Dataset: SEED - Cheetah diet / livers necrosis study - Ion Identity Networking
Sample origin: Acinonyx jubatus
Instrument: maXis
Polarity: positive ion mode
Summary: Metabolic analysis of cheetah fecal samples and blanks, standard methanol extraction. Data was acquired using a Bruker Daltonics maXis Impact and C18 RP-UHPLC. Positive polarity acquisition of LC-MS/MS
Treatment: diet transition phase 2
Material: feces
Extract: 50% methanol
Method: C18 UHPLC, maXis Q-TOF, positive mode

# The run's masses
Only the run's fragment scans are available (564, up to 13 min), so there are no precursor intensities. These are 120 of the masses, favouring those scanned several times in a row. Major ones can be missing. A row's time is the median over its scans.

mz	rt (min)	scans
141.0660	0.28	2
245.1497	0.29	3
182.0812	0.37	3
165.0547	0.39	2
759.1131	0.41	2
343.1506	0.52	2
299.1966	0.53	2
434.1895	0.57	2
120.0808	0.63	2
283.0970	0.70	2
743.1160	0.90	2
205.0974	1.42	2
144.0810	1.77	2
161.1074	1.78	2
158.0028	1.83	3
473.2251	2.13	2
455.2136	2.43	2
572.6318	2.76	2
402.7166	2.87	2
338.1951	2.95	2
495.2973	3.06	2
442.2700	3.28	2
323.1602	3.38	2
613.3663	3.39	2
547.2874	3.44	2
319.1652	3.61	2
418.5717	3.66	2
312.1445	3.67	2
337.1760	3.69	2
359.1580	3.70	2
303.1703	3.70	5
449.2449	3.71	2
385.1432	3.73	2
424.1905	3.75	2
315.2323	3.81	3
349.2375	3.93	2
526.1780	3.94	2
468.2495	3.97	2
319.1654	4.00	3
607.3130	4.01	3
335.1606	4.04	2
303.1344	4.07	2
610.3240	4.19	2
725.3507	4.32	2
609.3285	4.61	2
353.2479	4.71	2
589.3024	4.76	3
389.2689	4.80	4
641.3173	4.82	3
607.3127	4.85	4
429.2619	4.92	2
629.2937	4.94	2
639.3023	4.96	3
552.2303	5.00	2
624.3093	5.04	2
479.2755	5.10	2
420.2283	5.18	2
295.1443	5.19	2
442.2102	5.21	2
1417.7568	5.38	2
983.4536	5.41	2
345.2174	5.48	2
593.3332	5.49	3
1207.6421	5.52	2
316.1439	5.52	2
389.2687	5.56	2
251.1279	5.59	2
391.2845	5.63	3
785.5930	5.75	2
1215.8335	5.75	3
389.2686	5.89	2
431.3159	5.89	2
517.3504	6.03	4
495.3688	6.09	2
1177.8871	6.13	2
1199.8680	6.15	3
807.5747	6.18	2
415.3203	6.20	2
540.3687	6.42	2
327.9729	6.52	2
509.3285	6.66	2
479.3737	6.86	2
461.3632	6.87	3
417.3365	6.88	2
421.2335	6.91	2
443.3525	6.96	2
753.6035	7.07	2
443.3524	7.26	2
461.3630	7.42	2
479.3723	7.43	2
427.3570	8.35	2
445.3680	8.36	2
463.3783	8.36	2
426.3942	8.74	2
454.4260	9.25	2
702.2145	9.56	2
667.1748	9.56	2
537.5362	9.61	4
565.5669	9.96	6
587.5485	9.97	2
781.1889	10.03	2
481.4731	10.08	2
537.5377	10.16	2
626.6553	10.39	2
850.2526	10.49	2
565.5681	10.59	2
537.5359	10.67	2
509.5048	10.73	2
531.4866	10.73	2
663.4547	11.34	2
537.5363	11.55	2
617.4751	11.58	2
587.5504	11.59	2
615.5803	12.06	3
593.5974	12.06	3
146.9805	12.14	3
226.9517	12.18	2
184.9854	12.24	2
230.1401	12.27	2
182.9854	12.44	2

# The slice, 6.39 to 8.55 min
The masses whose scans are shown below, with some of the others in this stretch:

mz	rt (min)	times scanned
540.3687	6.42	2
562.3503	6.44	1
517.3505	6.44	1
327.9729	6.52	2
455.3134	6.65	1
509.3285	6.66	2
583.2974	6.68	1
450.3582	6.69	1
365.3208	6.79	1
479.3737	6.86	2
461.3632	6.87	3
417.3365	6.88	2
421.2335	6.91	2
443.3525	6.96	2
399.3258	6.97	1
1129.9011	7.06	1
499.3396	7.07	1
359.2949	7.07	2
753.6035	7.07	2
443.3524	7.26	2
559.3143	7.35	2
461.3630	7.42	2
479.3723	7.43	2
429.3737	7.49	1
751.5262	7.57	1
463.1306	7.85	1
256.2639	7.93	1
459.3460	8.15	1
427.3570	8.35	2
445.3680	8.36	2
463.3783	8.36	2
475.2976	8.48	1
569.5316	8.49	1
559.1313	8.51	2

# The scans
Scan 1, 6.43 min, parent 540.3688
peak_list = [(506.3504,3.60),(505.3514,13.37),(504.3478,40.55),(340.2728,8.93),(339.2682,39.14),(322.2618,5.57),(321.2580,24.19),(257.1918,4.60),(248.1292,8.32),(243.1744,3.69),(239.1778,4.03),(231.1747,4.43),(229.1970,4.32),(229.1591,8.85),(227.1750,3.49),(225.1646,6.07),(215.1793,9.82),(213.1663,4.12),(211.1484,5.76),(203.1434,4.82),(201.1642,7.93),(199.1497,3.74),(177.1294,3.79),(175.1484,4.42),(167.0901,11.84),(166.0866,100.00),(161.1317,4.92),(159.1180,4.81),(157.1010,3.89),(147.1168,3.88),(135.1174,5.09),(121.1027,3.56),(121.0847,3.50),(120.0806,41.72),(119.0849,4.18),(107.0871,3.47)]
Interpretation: Likely Phe-DCA, CC(CCC(=O)NC(Cc1ccccc1)C(=O)O)C1CCC2C3CCC4CC(O)CCC4(C)C3CC(O)C12C (C33H49NO5, [M+H]+). Estimated probability 0.73.
Chance of each structure for C33H49NO5 [M+H]+:
  Phe-DCA, CC(CCC(=O)NC(Cc1ccccc1)C(=O)O)C1CCC2C3CCC4CC(O)CCC4(C)C3CC(O)C12C (0.73)
  Phenylalanine conjugated chenodeoxycholic acid, CC(CCC(=O)NC(Cc1ccccc1)C(=O)O)C1CCC2C3C(O)CC4CC(O)CCC4(C)C3CCC12C (0.04)
  none of these (0.23)
Assigned peaks:
  119.0849: C9H11+
  120.0806: C8H10N+ phenylalanine immonium
  135.1174: C10H15+
  161.1317: C12H17+
  166.0866: C9H12NO2+ from *NC(Cc1ccccc1)C(=O)O
  175.1484: C13H19+
  201.1642: C15H21+
  203.1434: C14H19O+
  211.1484: C16H19+
  215.1793: C16H23+
  225.1646: C17H21+
  229.1591: C16H21O+
  231.1747: C16H23O+
  248.1292: C14H18NO3+ from *C(C)CCC(=O)NC(Cc1ccccc1)C(=O)O
  321.2580: C24H33+
  339.2682: C24H35O+
  504.3478: C33H46NO3+ loss of 2 H2O

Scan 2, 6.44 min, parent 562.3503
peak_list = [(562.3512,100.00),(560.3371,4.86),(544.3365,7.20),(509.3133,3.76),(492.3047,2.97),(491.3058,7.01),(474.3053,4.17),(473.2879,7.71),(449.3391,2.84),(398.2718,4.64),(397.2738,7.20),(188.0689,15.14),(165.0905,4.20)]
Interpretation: Elutes with scan 1, and the two masses fit one molecule, C33H49NO5, as [M+H]+ there and [M+Na]+ here. [M+Na]+ of C33H49NO5; probably Phe-DCA, CC(CCC(=O)NC(Cc1ccccc1)C(=O)O)C1CCC2C3CCC4CC(O)CCC4(C)C3CC(O)C12C or a near isomer.

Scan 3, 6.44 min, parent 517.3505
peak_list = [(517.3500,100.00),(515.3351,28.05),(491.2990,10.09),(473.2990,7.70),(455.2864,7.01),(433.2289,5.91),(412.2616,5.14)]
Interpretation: Best ion formula, uncertain: C29H50NaO6+.

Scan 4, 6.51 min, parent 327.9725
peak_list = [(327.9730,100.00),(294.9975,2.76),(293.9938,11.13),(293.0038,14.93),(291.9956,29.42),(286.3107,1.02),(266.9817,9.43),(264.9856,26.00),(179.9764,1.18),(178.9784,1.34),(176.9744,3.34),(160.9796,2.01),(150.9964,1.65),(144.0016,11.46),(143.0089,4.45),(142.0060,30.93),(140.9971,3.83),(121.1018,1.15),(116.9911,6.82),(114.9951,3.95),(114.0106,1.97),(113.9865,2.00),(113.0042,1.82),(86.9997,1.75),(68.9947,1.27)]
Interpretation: C9H6Cl2F6NO+; most likely C9H5Cl2F6NO as [M+H]+. No structure assigned. Estimated probability 0.89.
Chance of each structure for C9H5Cl2F6NO [M+H]+:
  2,5-dichloro-4-(1,1,2,3,3,3-hexafluoropropoxy)aniline, Nc1cc(Cl)c(OC(F)(F)C(F)C(F)(F)F)cc1Cl (0.48)
  Nc1c(Cl)cc(OC(F)(F)C(F)C(F)(F)F)cc1Cl (in silico) (0.03)
  none of these (0.49)
Assigned peaks:
  68.9947: CF3+
  86.9997: C4H4Cl+
  113.9865: C2H6Cl2N+
  114.0106: C5H5ClN+
  114.9951: C5H4ClO+
  142.0060: C6H5ClNO+
  176.9744: C6H5Cl2NO+•
  264.9856: C8H4ClF6O+ loss of CH2ClN
  291.9956: C9H5ClF6NO+ loss of HCl
  293.0038: C9H6ClF6NO+•
  327.9730: precursor

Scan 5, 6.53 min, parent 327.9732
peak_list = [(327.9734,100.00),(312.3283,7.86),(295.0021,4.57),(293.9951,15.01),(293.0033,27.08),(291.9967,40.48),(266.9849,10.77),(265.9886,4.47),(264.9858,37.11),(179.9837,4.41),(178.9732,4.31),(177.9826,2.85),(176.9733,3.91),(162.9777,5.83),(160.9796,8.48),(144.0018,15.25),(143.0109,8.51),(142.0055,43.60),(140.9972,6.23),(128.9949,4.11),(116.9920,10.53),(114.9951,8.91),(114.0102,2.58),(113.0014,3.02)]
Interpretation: C9H6Cl2F6NO+; most likely C9H5Cl2F6NO as [M+H]+. No structure assigned. Estimated probability 0.89.
Chance of each structure for C9H5Cl2F6NO [M+H]+:
  2,5-dichloro-4-(1,1,2,3,3,3-hexafluoropropoxy)aniline, Nc1cc(Cl)c(OC(F)(F)C(F)C(F)(F)F)cc1Cl (0.48)
  Nc1c(Cl)cc(OC(F)(F)C(F)C(F)(F)F)cc1Cl (in silico) (0.03)
  none of these (0.49)
Assigned peaks:
  114.0102: C5H5ClN+
  114.9951: C5H4ClO+
  116.9920: C2H4ClF2O+
  142.0055: C6H5ClNO+
  177.9826: C6H6Cl2NO+
  264.9858: C8H4ClF6O+ loss of CH2ClN
  291.9967: C9H5ClF6NO+ loss of HCl
  293.0033: C9H6ClF6NO+•
  327.9734: precursor

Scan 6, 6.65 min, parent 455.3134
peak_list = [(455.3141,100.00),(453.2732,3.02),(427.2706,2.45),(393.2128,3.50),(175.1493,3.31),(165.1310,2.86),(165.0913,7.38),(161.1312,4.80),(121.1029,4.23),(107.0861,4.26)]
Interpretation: Best ion formula, uncertain: C27H44NaO4+. A better scan would help confirm this.

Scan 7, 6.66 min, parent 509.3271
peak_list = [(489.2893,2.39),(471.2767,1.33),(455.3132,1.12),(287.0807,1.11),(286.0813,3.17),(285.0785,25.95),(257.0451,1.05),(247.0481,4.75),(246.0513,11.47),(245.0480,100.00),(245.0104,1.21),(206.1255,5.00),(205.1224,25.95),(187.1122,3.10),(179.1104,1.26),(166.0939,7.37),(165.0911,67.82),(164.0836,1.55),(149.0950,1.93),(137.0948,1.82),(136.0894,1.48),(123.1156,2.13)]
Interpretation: C29H49O5S+; most likely C29H48O5S as [M+H]+. No structure assigned. Estimated probability 0.88.
Chance of each structure for C29H48O5S [M+H]+:
  Cc1c(C)c2c(c(C)c1OS(=O)(=O)O)CCC(C)(C=CCC(C)CCCC(C)CCCC(C)C)O2 (in silico) (0.10)
  none of these (0.90)
Assigned peaks:
  165.0911: C10H13O2+
  205.1224: C13H17O2+
  245.0480: C10H13O5S+
  285.0785: C13H17O5S+

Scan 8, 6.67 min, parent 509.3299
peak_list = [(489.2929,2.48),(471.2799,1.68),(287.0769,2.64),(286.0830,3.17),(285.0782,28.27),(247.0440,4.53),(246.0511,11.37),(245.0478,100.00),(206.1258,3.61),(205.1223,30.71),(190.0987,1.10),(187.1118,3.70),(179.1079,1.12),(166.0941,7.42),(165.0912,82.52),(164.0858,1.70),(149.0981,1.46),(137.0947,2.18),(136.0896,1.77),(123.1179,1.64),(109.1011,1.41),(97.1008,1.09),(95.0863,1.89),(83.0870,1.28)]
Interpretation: C29H49O5S+; most likely C29H48O5S as [M+H]+. No structure assigned. Estimated probability 0.88.
Chance of each structure for C29H48O5S [M+H]+:
  Cc1c(C)c2c(c(C)c1OS(=O)(=O)O)CCC(C)(C=CCC(C)CCCC(C)CCCC(C)C)O2 (in silico) (0.10)
  none of these (0.90)
Assigned peaks:
  165.0912: C10H13O2+
  205.1223: C13H17O2+
  245.0478: C10H13O5S+

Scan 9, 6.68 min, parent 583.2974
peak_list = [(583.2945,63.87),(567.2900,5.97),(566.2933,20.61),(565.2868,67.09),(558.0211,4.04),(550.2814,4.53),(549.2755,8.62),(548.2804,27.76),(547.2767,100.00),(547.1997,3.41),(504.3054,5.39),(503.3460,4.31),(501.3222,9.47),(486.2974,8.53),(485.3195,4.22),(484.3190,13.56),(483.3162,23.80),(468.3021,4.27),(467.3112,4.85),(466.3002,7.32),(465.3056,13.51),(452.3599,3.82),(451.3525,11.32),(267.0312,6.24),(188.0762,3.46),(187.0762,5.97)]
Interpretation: Precursor loses H2O to 565.2868, 2 H2O to 547.2767.

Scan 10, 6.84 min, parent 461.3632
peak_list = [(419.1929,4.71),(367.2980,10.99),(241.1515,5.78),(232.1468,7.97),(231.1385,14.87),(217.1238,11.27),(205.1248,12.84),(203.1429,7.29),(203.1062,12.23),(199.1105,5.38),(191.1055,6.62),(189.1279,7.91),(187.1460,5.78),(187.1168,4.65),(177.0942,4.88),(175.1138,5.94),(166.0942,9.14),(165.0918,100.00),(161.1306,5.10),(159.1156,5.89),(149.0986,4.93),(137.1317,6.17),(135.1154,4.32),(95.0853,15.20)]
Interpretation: Best ion formula, uncertain: C29H49O4+. Estimated probability 0.84.
Assigned peaks:
  95.0853: C7H11+
  137.1317: C10H17+
  165.0918: C10H13O2+
  189.1279: C13H17O+
  203.1062: C13H15O2+
  203.1429: C14H19O+
  231.1385: C15H19O2+

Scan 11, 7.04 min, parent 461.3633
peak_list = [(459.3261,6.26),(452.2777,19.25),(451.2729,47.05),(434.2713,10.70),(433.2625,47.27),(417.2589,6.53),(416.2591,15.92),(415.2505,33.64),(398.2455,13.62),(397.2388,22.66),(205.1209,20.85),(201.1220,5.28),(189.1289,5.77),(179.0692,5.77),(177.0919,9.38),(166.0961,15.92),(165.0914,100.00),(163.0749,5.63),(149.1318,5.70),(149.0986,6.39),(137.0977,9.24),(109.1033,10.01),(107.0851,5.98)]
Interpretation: C29H49O4+; most likely C29H48O4 as [M+H]+. No structure assigned. Much of the strong signal is not assigned to this ion.

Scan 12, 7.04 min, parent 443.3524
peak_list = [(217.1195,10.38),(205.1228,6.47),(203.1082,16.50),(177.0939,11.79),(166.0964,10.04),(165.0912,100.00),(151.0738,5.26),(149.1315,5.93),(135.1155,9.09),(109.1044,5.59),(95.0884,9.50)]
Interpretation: Ion formula C29H47O3+; adduct and structure open. A better scan would help confirm this. Estimated probability 0.97.
Assigned peaks:
  165.0912: C10H13O2+
  205.1228: C13H17O2+

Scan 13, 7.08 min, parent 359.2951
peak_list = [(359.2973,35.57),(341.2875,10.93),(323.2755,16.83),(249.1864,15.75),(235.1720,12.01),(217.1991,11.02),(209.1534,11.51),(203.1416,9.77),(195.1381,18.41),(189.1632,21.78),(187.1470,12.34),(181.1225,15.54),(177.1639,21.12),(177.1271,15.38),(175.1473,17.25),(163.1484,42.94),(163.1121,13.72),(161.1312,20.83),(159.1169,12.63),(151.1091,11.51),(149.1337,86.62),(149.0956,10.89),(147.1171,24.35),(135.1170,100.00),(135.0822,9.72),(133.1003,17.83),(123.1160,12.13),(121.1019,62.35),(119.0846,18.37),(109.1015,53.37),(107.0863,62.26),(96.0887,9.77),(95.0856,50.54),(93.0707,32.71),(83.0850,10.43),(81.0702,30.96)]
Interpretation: Tentatively Lithocholic acid, CC(CCC(=O)O)C1CCC2C3CCC4CC(O)CCC4(C)C3CCC12C (C24H40O3, [M+H-H2O]+). Estimated probability 0.60.
Chance of each structure for C24H40O3 [M+H-H2O]+:
  Lithocholic acid, CC(CCC(=O)O)C1CCC2C3CCC4CC(O)CCC4(C)C3CCC12C (0.60)
  CC(CCC(=O)O)C1CCC2C3CCC4CCCC(O)C4(C)C3CCC12C (0.04)
  7alpha-Hydroxy-5beta-cholan-24-oic Acid, CC(CCC(=O)O)C1CCC2C3C(O)CC4CCCCC4(C)C3CCC12C (0.03)
  none of these (0.33)
Assigned peaks:
  81.0702: C6H9+
  83.0850: C6H11+
  93.0707: C7H9+
  95.0856: C7H11+
  107.0863: C8H11+
  109.1015: C8H13+
  121.1019: C9H13+
  123.1160: C9H15+
  133.1003: C10H13+
  135.1170: C10H15+
  147.1171: C11H15+
  149.0956: C10H13O+
  159.1169: C12H15+
  163.1121: C11H15O+
  163.1484: C12H19+
  175.1473: C13H19+
  177.1271: C12H17O+
  177.1639: C13H21+
  181.1225: C11H17O2+
  189.1632: C14H21+
  195.1381: C12H19O2+
  209.1534: C13H21O2+
  359.2973: precursor

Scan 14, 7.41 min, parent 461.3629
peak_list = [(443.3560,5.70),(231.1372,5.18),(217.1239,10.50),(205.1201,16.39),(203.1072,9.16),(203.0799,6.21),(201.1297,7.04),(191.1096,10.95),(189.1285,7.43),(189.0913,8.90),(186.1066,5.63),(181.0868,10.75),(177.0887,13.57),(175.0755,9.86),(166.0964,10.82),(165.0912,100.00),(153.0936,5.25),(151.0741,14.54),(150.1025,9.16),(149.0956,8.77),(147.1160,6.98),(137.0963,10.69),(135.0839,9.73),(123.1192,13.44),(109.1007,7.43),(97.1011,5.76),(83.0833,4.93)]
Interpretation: C29H49O4+; most likely C29H48O4 as [M+H]+. No structure assigned. A better scan would help confirm this. Estimated probability 0.86.
Assigned peaks:
  97.1011: C7H13+
  109.1007: C8H13+
  137.0963: C9H13O+
  147.1160: C11H15+
  149.0956: C10H13O+
  165.0912: C10H13O2+
  175.0755: C11H11O2+
  181.0868: C10H13O3+
  189.0913: C12H13O2+
  189.1285: C13H17O+
  203.1072: C13H15O2+
  231.1372: C15H19O2+

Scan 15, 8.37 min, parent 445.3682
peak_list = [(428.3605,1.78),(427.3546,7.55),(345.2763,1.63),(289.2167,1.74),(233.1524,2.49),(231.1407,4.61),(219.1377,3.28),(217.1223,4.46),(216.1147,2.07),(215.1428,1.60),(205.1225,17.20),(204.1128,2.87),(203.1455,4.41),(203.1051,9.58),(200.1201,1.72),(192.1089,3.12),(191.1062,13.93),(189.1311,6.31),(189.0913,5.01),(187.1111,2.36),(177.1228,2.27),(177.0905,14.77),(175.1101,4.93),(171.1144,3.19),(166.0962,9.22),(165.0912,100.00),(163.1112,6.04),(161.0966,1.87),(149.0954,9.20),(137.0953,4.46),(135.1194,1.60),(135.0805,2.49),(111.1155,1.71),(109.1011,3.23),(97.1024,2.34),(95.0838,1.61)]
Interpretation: C29H49O3+; most likely C29H48O3 as [M+H]+. No structure assigned. Estimated probability 0.71.
Chance of each structure for C29H48O3 [M+H]+:
  Cc1c(C)c2c(c(C)c1O)CC(=O)C(C)(CCCC(C)CCCC(C)CCCC(C)C)O2 (0.09)
  Cc1c(C)c2c(c(C)c1O)CCC(C)(CCCC(C)CCCC(C)CCCC1(C)CO1)O2 (in silico) (0.07)
  Cc1c(C)c2c(c(C)c1O)CCC(C)(CCCC(C)CCCC(C)CCC1OC1(C)C)O2 (in silico) (0.03)
  none of these (0.81)
Assigned peaks:
  137.0953: C9H13O+
  149.0954: C10H13O+
  163.1112: C11H15O+
  165.0912: C10H13O2+
  177.0905: C11H13O2+
  189.0913: C12H13O2+
  191.1062: C12H15O2+
  205.1225: C13H17O2+
  217.1223: C14H17O2+

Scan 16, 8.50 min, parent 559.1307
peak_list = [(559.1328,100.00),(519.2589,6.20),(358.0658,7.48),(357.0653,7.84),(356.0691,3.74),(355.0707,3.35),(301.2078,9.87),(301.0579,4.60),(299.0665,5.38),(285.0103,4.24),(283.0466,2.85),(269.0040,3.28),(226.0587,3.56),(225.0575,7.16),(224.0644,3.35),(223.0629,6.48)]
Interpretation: Reads as siloxane background ion. A better scan would help confirm this. Estimated probability 0.92.

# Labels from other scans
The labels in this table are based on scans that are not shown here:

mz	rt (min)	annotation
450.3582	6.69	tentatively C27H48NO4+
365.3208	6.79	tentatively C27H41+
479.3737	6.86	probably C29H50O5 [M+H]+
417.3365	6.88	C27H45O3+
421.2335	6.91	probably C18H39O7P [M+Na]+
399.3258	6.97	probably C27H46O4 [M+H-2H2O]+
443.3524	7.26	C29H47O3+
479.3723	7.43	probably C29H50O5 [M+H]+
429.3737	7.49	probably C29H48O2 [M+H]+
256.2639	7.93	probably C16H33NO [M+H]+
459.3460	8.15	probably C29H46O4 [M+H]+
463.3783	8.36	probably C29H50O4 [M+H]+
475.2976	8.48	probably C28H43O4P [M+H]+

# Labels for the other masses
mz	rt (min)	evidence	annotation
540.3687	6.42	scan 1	likely Phe-DCA, C33H49NO5 [M+H]+
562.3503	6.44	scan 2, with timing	probably [M+Na]+ of the molecule that gives 540.3687 (likely Phe-DCA)
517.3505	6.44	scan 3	tentatively C29H50NaO6+
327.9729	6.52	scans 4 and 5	probably C9H5Cl2F6NO [M+H]+
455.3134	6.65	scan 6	tentatively C27H44NaO4+
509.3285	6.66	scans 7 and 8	probably C29H48O5S [M+H]+
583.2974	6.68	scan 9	not assigned
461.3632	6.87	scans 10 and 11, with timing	probably [M+H-H2O]+ of the molecule that gives 479.3737 (C29H50O5)
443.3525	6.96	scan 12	probably C29H47O3+
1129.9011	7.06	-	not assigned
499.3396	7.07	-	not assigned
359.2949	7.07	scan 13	tentatively Lithocholic acid, C24H40O3 [M+H-H2O]+
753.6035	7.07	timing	probably [2M+H]+ of the molecule that gives 359.2949 (tentatively Lithocholic acid)
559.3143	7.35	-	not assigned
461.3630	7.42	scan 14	probably C29H48O4 [M+H]+
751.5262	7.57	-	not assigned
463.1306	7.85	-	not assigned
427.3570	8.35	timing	probably [M+H-2H2O]+ of the molecule that gives 463.3783 (C29H50O4)
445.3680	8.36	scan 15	probably C29H48O3 [M+H]+
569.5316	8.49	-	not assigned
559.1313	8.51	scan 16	probably a siloxane background ion

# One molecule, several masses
- At 6.42 min, 2 masses probably come from one molecule, likely Phe-DCA (C33H49NO5): 540.3687 [M+H]+ and 562.3503 [M+Na]+.
- At 6.86 min, 2 masses probably come from one molecule, C29H50O5: 479.3737 [M+H]+ and 461.3632 [M+H-H2O]+.
- At 7.07 min, 2 masses probably come from one molecule, tentatively Lithocholic acid (C24H40O3): 359.2949 [M+H-H2O]+ and 753.6035 [2M+H]+.
- At 8.36 min, 2 masses probably come from one molecule, C29H50O4: 463.3783 [M+H]+ and 427.3570 [M+H-2H2O]+.